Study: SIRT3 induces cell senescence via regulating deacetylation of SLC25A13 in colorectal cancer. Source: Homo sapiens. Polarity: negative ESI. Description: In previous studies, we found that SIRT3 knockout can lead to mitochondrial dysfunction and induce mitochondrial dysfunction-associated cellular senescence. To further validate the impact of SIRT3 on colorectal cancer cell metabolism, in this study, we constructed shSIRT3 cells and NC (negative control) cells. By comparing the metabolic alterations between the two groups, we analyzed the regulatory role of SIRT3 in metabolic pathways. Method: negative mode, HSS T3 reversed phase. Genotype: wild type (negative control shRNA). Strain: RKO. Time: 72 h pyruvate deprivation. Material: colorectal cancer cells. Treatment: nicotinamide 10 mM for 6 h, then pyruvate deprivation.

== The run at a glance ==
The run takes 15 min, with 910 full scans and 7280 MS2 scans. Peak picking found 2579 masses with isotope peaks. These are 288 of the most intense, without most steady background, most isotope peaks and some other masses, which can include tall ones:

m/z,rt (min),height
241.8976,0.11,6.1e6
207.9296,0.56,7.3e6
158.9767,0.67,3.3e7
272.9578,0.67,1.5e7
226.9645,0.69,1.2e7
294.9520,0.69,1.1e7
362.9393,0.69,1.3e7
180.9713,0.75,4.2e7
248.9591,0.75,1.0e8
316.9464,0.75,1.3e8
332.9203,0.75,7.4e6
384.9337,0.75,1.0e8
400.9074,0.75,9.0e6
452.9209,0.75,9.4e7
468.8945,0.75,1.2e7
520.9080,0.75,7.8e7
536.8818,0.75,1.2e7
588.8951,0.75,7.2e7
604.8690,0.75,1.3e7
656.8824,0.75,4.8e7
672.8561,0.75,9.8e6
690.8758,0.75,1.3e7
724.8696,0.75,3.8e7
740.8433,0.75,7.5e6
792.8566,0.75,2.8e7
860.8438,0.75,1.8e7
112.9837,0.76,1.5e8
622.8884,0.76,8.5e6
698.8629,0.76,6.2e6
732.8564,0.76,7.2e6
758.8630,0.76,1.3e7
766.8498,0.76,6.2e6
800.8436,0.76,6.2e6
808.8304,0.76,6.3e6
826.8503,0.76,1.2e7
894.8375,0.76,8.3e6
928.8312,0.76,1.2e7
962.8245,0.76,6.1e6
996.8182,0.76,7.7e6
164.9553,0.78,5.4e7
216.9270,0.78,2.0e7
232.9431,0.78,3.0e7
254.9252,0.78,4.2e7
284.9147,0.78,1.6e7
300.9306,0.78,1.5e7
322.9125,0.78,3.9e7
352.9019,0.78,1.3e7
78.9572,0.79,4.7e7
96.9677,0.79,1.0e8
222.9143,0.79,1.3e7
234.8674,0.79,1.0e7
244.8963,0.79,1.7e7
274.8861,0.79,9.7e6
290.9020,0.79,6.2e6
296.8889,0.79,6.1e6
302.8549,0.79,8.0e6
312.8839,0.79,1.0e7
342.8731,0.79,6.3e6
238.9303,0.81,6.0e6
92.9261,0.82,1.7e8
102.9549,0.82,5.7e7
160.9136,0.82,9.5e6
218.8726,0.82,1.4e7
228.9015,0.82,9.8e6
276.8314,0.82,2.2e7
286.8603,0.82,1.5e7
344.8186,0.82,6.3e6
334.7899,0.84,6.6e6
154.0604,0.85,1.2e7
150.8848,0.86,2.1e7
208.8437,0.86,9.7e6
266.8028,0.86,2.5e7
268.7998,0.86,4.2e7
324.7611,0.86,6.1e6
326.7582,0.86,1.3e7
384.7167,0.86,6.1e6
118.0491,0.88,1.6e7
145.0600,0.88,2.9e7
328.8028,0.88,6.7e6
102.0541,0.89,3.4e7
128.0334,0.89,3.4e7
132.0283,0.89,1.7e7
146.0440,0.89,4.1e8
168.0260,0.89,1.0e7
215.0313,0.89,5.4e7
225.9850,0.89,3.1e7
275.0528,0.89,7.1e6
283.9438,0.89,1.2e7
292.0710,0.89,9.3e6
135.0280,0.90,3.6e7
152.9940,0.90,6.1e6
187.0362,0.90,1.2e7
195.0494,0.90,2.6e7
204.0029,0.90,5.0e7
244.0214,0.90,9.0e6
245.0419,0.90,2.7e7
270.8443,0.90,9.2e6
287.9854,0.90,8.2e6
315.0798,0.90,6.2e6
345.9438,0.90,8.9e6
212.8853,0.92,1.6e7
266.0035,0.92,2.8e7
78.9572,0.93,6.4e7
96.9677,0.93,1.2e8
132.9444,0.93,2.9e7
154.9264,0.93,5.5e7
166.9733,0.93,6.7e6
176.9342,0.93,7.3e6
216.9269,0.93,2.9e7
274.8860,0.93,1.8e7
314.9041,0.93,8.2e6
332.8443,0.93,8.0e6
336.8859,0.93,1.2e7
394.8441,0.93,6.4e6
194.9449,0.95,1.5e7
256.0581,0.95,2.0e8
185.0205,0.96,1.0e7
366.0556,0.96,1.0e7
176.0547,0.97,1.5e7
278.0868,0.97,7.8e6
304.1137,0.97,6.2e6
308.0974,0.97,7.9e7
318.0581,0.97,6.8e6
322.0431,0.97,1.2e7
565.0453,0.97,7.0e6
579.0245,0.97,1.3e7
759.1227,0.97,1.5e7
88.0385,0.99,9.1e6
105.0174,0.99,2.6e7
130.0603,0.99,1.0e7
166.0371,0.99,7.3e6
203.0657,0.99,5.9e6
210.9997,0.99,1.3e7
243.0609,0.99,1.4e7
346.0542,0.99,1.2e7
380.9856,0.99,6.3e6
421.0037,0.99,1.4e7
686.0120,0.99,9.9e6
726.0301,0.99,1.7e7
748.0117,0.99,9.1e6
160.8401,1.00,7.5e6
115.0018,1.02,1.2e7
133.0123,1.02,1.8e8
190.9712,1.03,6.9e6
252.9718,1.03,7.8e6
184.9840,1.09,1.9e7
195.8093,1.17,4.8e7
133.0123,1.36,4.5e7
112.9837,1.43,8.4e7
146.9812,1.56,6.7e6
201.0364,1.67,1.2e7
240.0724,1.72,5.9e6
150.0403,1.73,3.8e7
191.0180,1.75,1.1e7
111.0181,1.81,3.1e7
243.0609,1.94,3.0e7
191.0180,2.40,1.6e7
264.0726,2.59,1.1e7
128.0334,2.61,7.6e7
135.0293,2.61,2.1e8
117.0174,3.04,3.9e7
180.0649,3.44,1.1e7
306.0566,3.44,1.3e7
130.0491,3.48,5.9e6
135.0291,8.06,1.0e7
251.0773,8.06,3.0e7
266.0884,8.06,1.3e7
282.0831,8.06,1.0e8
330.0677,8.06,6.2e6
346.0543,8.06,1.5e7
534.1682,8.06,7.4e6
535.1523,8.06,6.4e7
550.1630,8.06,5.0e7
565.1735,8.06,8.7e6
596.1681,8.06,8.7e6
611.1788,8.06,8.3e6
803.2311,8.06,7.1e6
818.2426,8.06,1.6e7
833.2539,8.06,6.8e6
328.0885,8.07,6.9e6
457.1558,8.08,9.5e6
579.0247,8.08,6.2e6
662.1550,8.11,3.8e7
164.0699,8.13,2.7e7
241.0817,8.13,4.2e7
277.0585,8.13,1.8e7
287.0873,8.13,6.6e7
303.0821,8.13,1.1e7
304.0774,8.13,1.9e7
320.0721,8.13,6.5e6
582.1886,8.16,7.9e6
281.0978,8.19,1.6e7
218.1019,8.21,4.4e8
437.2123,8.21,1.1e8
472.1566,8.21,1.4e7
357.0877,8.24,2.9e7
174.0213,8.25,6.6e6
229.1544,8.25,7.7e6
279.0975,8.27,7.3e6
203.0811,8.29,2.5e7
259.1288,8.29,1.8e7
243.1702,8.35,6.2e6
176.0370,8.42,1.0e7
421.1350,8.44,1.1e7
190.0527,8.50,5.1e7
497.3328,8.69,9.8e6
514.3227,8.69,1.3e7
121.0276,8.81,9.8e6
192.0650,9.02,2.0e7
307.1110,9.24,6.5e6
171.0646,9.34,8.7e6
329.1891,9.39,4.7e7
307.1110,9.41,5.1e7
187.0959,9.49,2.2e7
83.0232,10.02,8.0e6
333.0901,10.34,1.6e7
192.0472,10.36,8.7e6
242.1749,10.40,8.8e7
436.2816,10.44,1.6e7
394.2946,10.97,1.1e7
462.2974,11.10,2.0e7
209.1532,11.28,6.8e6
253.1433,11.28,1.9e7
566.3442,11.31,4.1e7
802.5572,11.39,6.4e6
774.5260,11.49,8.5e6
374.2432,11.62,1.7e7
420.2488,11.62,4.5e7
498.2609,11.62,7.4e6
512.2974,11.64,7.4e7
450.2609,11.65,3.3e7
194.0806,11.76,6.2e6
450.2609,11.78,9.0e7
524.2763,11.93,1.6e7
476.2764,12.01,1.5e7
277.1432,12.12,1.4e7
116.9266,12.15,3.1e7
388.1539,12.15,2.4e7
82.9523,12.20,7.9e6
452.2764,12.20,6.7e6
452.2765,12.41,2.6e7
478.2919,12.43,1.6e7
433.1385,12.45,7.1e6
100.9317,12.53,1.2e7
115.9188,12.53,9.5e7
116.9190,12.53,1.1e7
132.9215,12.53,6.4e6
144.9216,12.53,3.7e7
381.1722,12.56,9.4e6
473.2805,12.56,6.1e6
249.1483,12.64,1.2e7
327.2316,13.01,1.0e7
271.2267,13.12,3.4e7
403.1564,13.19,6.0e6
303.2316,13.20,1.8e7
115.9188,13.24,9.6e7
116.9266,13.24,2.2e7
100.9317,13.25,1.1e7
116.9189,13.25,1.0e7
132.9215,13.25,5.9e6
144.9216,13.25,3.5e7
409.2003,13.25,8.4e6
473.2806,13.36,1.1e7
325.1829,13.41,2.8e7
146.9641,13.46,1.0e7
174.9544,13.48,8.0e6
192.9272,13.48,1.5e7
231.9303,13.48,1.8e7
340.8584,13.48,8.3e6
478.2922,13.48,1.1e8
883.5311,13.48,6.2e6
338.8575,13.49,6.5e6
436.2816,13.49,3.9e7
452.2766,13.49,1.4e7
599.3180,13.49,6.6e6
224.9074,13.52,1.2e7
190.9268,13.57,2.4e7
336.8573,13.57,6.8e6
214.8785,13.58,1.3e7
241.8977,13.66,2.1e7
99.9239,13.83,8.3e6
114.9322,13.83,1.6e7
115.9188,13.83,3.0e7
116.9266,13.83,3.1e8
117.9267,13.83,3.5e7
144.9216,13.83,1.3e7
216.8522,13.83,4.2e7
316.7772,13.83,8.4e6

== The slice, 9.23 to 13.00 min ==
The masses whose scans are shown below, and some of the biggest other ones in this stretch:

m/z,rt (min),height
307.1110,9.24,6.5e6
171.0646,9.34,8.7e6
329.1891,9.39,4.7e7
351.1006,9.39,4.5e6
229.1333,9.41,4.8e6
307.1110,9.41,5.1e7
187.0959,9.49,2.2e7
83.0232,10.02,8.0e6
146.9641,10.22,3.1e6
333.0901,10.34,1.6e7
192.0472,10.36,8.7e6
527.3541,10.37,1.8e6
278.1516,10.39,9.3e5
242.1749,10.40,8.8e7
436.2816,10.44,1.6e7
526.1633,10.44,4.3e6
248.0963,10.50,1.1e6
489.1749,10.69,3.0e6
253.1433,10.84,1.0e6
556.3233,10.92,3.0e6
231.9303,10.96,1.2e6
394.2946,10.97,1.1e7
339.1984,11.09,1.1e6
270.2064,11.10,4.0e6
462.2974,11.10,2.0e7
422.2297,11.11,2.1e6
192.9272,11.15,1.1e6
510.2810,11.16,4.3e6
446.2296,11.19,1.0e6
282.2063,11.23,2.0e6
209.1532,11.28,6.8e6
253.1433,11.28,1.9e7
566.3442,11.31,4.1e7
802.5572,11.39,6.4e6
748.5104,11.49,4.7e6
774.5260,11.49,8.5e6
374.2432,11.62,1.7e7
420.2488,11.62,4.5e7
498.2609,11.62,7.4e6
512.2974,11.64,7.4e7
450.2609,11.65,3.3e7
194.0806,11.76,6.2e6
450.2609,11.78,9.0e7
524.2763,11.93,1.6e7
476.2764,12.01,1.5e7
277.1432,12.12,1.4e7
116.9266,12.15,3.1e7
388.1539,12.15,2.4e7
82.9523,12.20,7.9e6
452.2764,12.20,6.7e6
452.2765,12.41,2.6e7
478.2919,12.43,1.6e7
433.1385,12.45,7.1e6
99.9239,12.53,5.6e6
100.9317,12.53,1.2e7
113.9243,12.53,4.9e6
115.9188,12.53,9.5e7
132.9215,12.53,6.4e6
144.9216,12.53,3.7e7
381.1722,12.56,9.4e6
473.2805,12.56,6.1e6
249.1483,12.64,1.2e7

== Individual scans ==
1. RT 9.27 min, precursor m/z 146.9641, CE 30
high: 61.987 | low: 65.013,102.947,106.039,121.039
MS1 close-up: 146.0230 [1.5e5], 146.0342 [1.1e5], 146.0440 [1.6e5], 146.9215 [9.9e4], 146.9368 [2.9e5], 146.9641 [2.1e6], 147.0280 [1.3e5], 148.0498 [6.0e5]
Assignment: Reads as inorganic or metal-containing ion. This scan alone may not settle the call.

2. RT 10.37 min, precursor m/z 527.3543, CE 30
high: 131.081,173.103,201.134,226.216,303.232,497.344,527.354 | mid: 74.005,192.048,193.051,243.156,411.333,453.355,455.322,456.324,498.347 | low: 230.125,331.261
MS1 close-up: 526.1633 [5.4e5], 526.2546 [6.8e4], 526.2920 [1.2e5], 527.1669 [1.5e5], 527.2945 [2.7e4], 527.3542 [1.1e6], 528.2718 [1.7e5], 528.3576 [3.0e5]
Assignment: Likely formula C25H48N6O6 ([M-H]-, ion C25H47N6O6-).
Annotated peaks: 173.103 = C6H13N4O2- | 201.134 = C8H17N4O2- | 226.216 = C14H28NO- | 230.125 = C8H16N5O3- | 243.156 = C9H19N6O2- | 303.232 = C20H31O2- | 455.322 = C23H43N4O5- | 497.344 = C24H45N6O5- | 527.354 = precursor
Ranked candidates for C25H48N6O6 [M-H]-: CCCCCCCCCCCCCC(=O)NC(CO)C(=O)NCC(=O)NC(CCCNC(=N)N)C(=O)O (in silico) (0.08) | CCCCCCCCCCCCCC(=O)NCC(=O)NC(CO)C(=O)NC(CCCNC(=N)N)C(=O)O (in silico) (0.08) | other (0.84)

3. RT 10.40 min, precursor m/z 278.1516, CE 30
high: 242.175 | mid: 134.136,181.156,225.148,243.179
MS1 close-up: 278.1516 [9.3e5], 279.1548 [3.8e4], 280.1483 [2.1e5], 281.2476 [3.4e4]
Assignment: Likely formula C13H25NO3 ([M+Cl]-, ion C13H25ClNO3-). Another ion of the same compound would help confirm this.
Annotated peaks: 242.175 = C13H24NO3-

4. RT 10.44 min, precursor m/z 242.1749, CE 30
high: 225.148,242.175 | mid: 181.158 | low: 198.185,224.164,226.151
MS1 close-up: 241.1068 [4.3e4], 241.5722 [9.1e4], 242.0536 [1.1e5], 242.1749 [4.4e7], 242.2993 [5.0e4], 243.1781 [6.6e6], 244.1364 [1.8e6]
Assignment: Elutes with scan 3, and the two masses fit one molecule, C13H25NO3, as [M+Cl]- there and [M-H]- here. The ion is then C13H24NO3-.
Annotated peaks: 181.158 = C12H21O- | 224.164 = C13H22NO2- | 225.148 = C13H21O3- | 242.175 = precursor
Ranked candidates for C13H25NO3 [M-H]-: 13-amino-13-oxotridecanoic acid, NC(=O)CCCCCCCCCCCC(=O)O (in silico) (0.17) | other (0.83)

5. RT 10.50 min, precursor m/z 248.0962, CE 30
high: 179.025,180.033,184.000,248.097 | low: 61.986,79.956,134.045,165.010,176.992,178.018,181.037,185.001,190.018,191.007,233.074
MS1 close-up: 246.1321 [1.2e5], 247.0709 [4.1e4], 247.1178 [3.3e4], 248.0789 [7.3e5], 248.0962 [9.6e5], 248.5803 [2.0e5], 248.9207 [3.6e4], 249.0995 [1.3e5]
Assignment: Likely formula C11H15N5S ([M-H]-, ion C11H14N5S-). This scan alone may not settle the call.
Annotated peaks: 178.018 = C6H4N5S- | 179.025 = C6H5N5S-• | 180.033 = C6H6N5S- | 190.018 = C7H4N5S- | 248.097 = precursor
Ranked candidates for C11H15N5S [M-H]-: N-(3-methylbut-2-enyl)-2-methylsulfanyl-7H-purin-6-amine, CSc1nc(NCC=C(C)C)c2[nH]cnc2n1 (0.39) | N-(3-methylbut-2-enyl)-8-methylsulfanyl-7H-purin-6-amine, CSc1nc2ncnc(NCC=C(C)C)c2[nH]1 (0.08) | other (0.53)

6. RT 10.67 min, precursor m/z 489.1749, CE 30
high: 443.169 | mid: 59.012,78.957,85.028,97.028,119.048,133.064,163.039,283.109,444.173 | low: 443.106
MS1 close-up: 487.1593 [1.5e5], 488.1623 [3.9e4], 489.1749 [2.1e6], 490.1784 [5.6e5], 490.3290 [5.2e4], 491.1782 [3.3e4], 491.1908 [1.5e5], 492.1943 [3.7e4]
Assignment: The ion is C25H29O10-.
Annotated peaks: 163.039 = C9H7O3- | 443.169 = C24H27O8-

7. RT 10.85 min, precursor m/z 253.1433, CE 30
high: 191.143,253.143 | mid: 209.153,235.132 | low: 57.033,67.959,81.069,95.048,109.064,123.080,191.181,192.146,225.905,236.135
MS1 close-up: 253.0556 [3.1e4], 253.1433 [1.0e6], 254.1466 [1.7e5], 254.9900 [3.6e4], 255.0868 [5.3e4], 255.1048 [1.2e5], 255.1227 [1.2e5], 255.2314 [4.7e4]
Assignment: Likely formula C14H22O4 ([M-H]-, ion C14H21O4-).
Annotated peaks: 191.143 = C13H19O- | 209.153 = C13H21O2- | 235.132 = C14H19O3- | 253.143 = precursor

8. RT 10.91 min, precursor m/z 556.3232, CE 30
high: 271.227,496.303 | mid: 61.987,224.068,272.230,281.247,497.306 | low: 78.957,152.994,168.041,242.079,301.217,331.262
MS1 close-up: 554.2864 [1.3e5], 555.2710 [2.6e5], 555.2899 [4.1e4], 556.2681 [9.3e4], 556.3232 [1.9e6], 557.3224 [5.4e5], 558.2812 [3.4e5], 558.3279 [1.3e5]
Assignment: The ion is C25H51NO10P-.
Annotated peaks: 224.068 = C7H15NO5P- | 271.227 = C16H31O3- | 281.247 = C18H33O2- | 496.303 = C23H47NO8P-

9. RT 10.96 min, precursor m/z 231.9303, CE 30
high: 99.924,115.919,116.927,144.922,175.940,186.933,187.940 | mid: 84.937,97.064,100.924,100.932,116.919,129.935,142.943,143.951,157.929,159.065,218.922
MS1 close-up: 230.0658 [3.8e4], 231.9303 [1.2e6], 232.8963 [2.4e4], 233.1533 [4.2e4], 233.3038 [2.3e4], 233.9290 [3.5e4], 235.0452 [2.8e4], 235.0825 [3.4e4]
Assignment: Reads as inorganic or metal-containing ion.

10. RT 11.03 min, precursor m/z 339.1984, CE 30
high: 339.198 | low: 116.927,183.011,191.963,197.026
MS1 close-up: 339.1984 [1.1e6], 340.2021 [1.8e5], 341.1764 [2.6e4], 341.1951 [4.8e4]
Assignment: Ion formula probably C19H31O3S-.
Annotated peaks: 183.011 = C8H7O3S- | 197.026 = C9H9O3S- | 339.198 = precursor
Ranked candidates for C19H32O3S [M-H]-: 4-tridecylbenzenesulfonic acid, CCCCCCCCCCCCCc1ccc(S(=O)(=O)O)cc1 (0.09) | 3-tridecylbenzenesulfonic acid, CCCCCCCCCCCCCc1cccc(S(=O)(=O)O)c1 (0.04) | 4-tridecan-6-ylbenzenesulfonic acid, CCCCCCCC(CCCCC)c1ccc(S(=O)(=O)O)cc1 (0.04) | other (0.83)

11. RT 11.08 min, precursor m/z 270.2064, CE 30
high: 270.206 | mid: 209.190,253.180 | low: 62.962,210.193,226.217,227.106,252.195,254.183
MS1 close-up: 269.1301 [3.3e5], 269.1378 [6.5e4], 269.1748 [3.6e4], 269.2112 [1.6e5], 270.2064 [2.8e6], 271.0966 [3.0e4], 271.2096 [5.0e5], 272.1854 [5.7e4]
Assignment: Likely formula C15H29NO3 ([M-H]-, ion C15H28NO3-). Likely class: Fatty Acyls.
Annotated peaks: 209.190 = C14H25O- | 226.217 = C14H28NO- | 252.195 = C15H26NO2- | 253.180 = C15H25O3- | 270.206 = precursor
Ranked candidates for C15H29NO3 [M-H]-: 15-amino-15-oxopentadecanoic acid, NC(=O)CCCCCCCCCCCCCC(=O)O (in silico) (0.20) | other (0.80)

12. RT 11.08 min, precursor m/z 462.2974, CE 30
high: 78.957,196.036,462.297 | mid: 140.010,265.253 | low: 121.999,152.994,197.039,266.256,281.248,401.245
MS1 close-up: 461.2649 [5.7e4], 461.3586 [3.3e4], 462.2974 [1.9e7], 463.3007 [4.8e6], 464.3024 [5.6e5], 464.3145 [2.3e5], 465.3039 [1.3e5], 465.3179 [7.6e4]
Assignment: The ion is C23H45NO6P-. Likely class: Glycerophospholipids.
Annotated peaks: 140.010 = C2H7NO4P- | 152.994 = C3H6O5P- | 196.036 = C5H11NO5P- | 265.253 = C18H33O- | 401.245 = C21H38O5P- | 462.297 = precursor

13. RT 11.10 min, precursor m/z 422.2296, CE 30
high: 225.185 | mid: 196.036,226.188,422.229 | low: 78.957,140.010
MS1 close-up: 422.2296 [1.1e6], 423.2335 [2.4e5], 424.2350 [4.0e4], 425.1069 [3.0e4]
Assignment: [M-H]- of LPE 14:1, C19H38NO7P (rule-based lipid annotation).
Annotated peaks: 196.036 = C5H11NO5P- | 225.185 = C14H25O2- | 422.229 = precursor

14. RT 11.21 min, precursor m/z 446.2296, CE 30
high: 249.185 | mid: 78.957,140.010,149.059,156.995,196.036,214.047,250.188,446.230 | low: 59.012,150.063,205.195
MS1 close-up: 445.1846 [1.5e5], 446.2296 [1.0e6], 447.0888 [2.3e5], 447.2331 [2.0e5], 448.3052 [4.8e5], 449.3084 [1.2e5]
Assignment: LPE 16:3, C21H38NO7P, [M-H]-; lysophosphatidylethanolamine by its class-specific fragments.
Annotated peaks: 140.010 = C2H7NO4P- | 149.059 = C9H9O2- | 196.036 = C5H11NO5P- | 214.047 = C5H13NO6P- | 249.185 = C16H25O2- | 446.230 = precursor

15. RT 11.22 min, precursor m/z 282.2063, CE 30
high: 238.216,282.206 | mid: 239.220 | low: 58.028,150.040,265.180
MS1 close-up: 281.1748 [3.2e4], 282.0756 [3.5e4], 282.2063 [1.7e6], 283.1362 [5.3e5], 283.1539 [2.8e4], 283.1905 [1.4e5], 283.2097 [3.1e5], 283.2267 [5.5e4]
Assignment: Likely formula C16H29NO3 ([M-H]-, ion C16H28NO3-).
Annotated peaks: 238.216 = C15H28NO- | 282.206 = precursor

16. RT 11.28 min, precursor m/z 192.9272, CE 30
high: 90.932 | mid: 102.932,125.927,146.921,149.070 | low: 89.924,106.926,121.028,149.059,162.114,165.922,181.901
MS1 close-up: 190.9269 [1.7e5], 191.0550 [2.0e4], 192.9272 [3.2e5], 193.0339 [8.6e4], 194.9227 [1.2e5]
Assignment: Reads as inorganic or metal-containing ion.

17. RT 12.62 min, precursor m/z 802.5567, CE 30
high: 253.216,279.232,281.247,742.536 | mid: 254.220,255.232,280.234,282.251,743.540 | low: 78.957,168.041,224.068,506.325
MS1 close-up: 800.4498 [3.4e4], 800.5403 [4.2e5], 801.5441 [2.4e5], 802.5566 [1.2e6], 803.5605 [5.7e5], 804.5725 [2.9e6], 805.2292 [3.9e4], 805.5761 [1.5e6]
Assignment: PC 16:1_18:1, C42H80NO8P, [M+HCOO]-; phosphatidylcholine by its class-specific fragments.
Annotated peaks: 168.041 = C4H11NO4P- | 253.216 = C16H29O2- | 255.232 = C16H31O2- | 279.232 = C18H31O2- | 281.247 = C18H33O2- | 742.536 = C41H77NO8P-

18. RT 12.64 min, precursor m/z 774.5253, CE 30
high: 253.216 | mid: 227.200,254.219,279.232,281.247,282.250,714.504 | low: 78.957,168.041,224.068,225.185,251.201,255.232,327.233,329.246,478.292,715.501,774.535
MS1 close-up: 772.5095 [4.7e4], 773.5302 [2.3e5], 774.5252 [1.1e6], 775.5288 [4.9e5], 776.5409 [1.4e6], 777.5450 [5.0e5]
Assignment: The fragments point to phosphatidylcholine: PC 16:1_16:1, C40H76NO8P, [M+HCOO]-.
Annotated peaks: 227.200 = C14H27O2- | 253.216 = C16H29O2- | 279.232 = C18H31O2- | 281.247 = C18H33O2- | 714.504 = C39H73NO8P-

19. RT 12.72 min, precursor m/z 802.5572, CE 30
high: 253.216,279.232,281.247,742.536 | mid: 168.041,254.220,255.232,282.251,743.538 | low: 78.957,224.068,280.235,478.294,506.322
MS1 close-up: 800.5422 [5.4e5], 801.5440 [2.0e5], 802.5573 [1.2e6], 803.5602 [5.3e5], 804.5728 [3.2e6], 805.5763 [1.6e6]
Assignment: The fragments point to phosphatidylcholine: PC 16:1_18:1, C42H80NO8P, [M+HCOO]-.
Annotated peaks: 168.041 = C4H11NO4P- | 253.216 = C16H29O2- | 255.232 = C16H31O2- | 279.232 = C18H31O2- | 281.247 = C18H33O2- | 742.536 = C41H77NO8P-

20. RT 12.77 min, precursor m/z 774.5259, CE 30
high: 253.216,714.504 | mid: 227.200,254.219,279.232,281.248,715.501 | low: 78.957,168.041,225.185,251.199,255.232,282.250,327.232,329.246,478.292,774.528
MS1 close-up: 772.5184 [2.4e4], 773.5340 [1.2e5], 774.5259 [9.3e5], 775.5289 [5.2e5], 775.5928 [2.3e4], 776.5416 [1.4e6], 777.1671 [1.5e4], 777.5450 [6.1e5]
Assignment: phosphatidylcholine; PC 16:1_16:1; C40H76NO8P; [M+HCOO]-.
Annotated peaks: 168.041 = C4H11NO4P- | 227.200 = C14H27O2- | 253.216 = C16H29O2- | 279.232 = C18H31O2- | 281.248 = C18H33O2- | 714.504 = C39H73NO8P- | 774.528 = precursor

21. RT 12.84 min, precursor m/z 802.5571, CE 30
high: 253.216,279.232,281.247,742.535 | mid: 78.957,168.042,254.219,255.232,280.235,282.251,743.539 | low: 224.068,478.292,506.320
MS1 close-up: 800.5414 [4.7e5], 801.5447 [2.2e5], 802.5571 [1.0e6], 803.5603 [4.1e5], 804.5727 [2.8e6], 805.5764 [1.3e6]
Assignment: Fragments are those of a phosphatidylcholine. Mass fits PC 16:1_18:1, C42H80NO8P, as [M+HCOO]-.
Annotated peaks: 168.042 = C4H11NO4P- | 253.216 = C16H29O2- | 255.232 = C16H31O2- | 279.232 = C18H31O2- | 281.247 = C18H33O2- | 742.535 = C41H77NO8P-

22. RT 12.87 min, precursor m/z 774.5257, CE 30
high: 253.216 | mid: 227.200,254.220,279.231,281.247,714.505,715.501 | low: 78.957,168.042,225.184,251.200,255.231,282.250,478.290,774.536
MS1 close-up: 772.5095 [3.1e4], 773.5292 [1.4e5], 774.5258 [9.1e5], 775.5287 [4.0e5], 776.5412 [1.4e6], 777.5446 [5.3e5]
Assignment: Lipid: PC 16:1_16:1 (C40H76NO8P, [M+HCOO]-).
Annotated peaks: 227.200 = C14H27O2- | 253.216 = C16H29O2- | 279.231 = C18H31O2- | 281.247 = C18H33O2- | 714.505 = C39H73NO8P-

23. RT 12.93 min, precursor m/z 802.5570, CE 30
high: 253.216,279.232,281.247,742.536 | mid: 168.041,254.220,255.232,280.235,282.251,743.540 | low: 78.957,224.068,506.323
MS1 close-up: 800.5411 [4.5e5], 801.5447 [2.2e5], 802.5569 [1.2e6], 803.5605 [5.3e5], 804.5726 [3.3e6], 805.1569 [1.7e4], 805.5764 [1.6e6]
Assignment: Fragments are those of a phosphatidylcholine. Mass fits PC 16:1_18:1, C42H80NO8P, as [M+HCOO]-.
Annotated peaks: 168.041 = C4H11NO4P- | 253.216 = C16H29O2- | 255.232 = C16H31O2- | 279.232 = C18H31O2- | 281.247 = C18H33O2- | 742.536 = C41H77NO8P-

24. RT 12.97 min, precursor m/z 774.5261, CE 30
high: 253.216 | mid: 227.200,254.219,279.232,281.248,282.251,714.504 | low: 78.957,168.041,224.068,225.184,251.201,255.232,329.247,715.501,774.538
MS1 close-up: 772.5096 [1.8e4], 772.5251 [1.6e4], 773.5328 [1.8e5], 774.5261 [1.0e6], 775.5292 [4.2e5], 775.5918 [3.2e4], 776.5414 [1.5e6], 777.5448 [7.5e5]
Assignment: phosphatidylcholine; PC 16:1_16:1; C40H76NO8P; [M+HCOO]-.
Annotated peaks: 227.200 = C14H27O2- | 251.201 = C16H27O2- | 253.216 = C16H29O2- | 279.232 = C18H31O2- | 281.248 = C18H33O2- | 714.504 = C39H73NO8P-

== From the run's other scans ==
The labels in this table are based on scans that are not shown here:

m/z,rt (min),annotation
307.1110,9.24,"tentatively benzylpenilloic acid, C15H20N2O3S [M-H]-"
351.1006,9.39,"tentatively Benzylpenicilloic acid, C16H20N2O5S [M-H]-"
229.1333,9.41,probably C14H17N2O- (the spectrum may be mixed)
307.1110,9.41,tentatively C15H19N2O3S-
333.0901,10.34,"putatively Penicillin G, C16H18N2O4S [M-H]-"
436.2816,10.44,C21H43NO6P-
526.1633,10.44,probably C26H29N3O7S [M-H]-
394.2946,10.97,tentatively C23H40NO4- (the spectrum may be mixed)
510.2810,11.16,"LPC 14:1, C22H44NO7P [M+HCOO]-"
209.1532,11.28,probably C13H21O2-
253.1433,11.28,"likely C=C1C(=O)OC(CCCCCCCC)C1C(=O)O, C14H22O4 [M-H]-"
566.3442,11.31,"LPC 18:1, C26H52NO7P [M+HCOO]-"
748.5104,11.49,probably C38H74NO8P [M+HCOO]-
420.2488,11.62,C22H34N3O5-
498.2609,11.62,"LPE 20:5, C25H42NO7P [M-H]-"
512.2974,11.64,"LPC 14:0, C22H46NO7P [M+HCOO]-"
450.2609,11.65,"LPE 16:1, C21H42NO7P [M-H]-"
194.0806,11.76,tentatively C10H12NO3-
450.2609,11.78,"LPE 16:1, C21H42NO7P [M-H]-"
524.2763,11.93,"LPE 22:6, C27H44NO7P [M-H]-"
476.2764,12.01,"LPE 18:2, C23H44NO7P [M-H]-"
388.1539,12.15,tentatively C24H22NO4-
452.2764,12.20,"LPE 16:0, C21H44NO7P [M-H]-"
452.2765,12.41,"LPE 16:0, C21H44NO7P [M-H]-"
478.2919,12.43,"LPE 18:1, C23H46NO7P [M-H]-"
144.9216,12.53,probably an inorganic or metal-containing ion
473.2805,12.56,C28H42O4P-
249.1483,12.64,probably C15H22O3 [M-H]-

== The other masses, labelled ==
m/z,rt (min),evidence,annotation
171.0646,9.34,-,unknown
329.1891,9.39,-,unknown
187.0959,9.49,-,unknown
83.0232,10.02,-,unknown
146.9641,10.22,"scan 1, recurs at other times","probably an inorganic or metal-containing ion (perhaps background, or a peak's tail)"
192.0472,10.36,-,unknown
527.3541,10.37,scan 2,probably C25H48N6O6 [M-H]-
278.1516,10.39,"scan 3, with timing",probably [M+Cl]- of the molecule that gives 242.1749 (C13H25NO3)
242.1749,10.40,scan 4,probably C13H25NO3 [M-H]-
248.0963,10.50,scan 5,probably C11H15N5S [M-H]-
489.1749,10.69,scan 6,C25H29O10-
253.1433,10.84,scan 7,probably C14H22O4 [M-H]-
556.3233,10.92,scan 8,C25H51NO10P-
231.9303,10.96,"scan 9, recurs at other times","probably an inorganic or metal-containing ion (perhaps background, or a peak's tail)"
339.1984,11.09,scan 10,tentatively C19H31O3S-
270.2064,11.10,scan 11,probably C15H29NO3 [M-H]-
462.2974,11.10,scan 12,C23H45NO6P-
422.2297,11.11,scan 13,"LPE 14:1, C19H38NO7P [M-H]-"
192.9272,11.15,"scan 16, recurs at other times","probably an inorganic or metal-containing ion (perhaps background, or a peak's tail)"
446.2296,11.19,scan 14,"LPE 16:3, C21H38NO7P [M-H]-"
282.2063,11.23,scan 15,probably C16H29NO3 [M-H]-
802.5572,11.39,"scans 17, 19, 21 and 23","PC 16:1_18:1, C42H80NO8P [M+HCOO]-"
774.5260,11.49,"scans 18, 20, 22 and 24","PC 16:1_16:1, C40H76NO8P [M+HCOO]-"
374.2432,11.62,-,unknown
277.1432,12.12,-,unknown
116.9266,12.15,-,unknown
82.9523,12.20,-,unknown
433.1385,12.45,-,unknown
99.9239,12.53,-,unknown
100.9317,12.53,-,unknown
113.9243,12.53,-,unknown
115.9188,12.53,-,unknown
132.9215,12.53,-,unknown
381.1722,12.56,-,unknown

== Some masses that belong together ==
- At 10.40 min, 2 masses probably come from one molecule, C13H25NO3: 242.1749 [M-H]- and 278.1516 [M+Cl]-.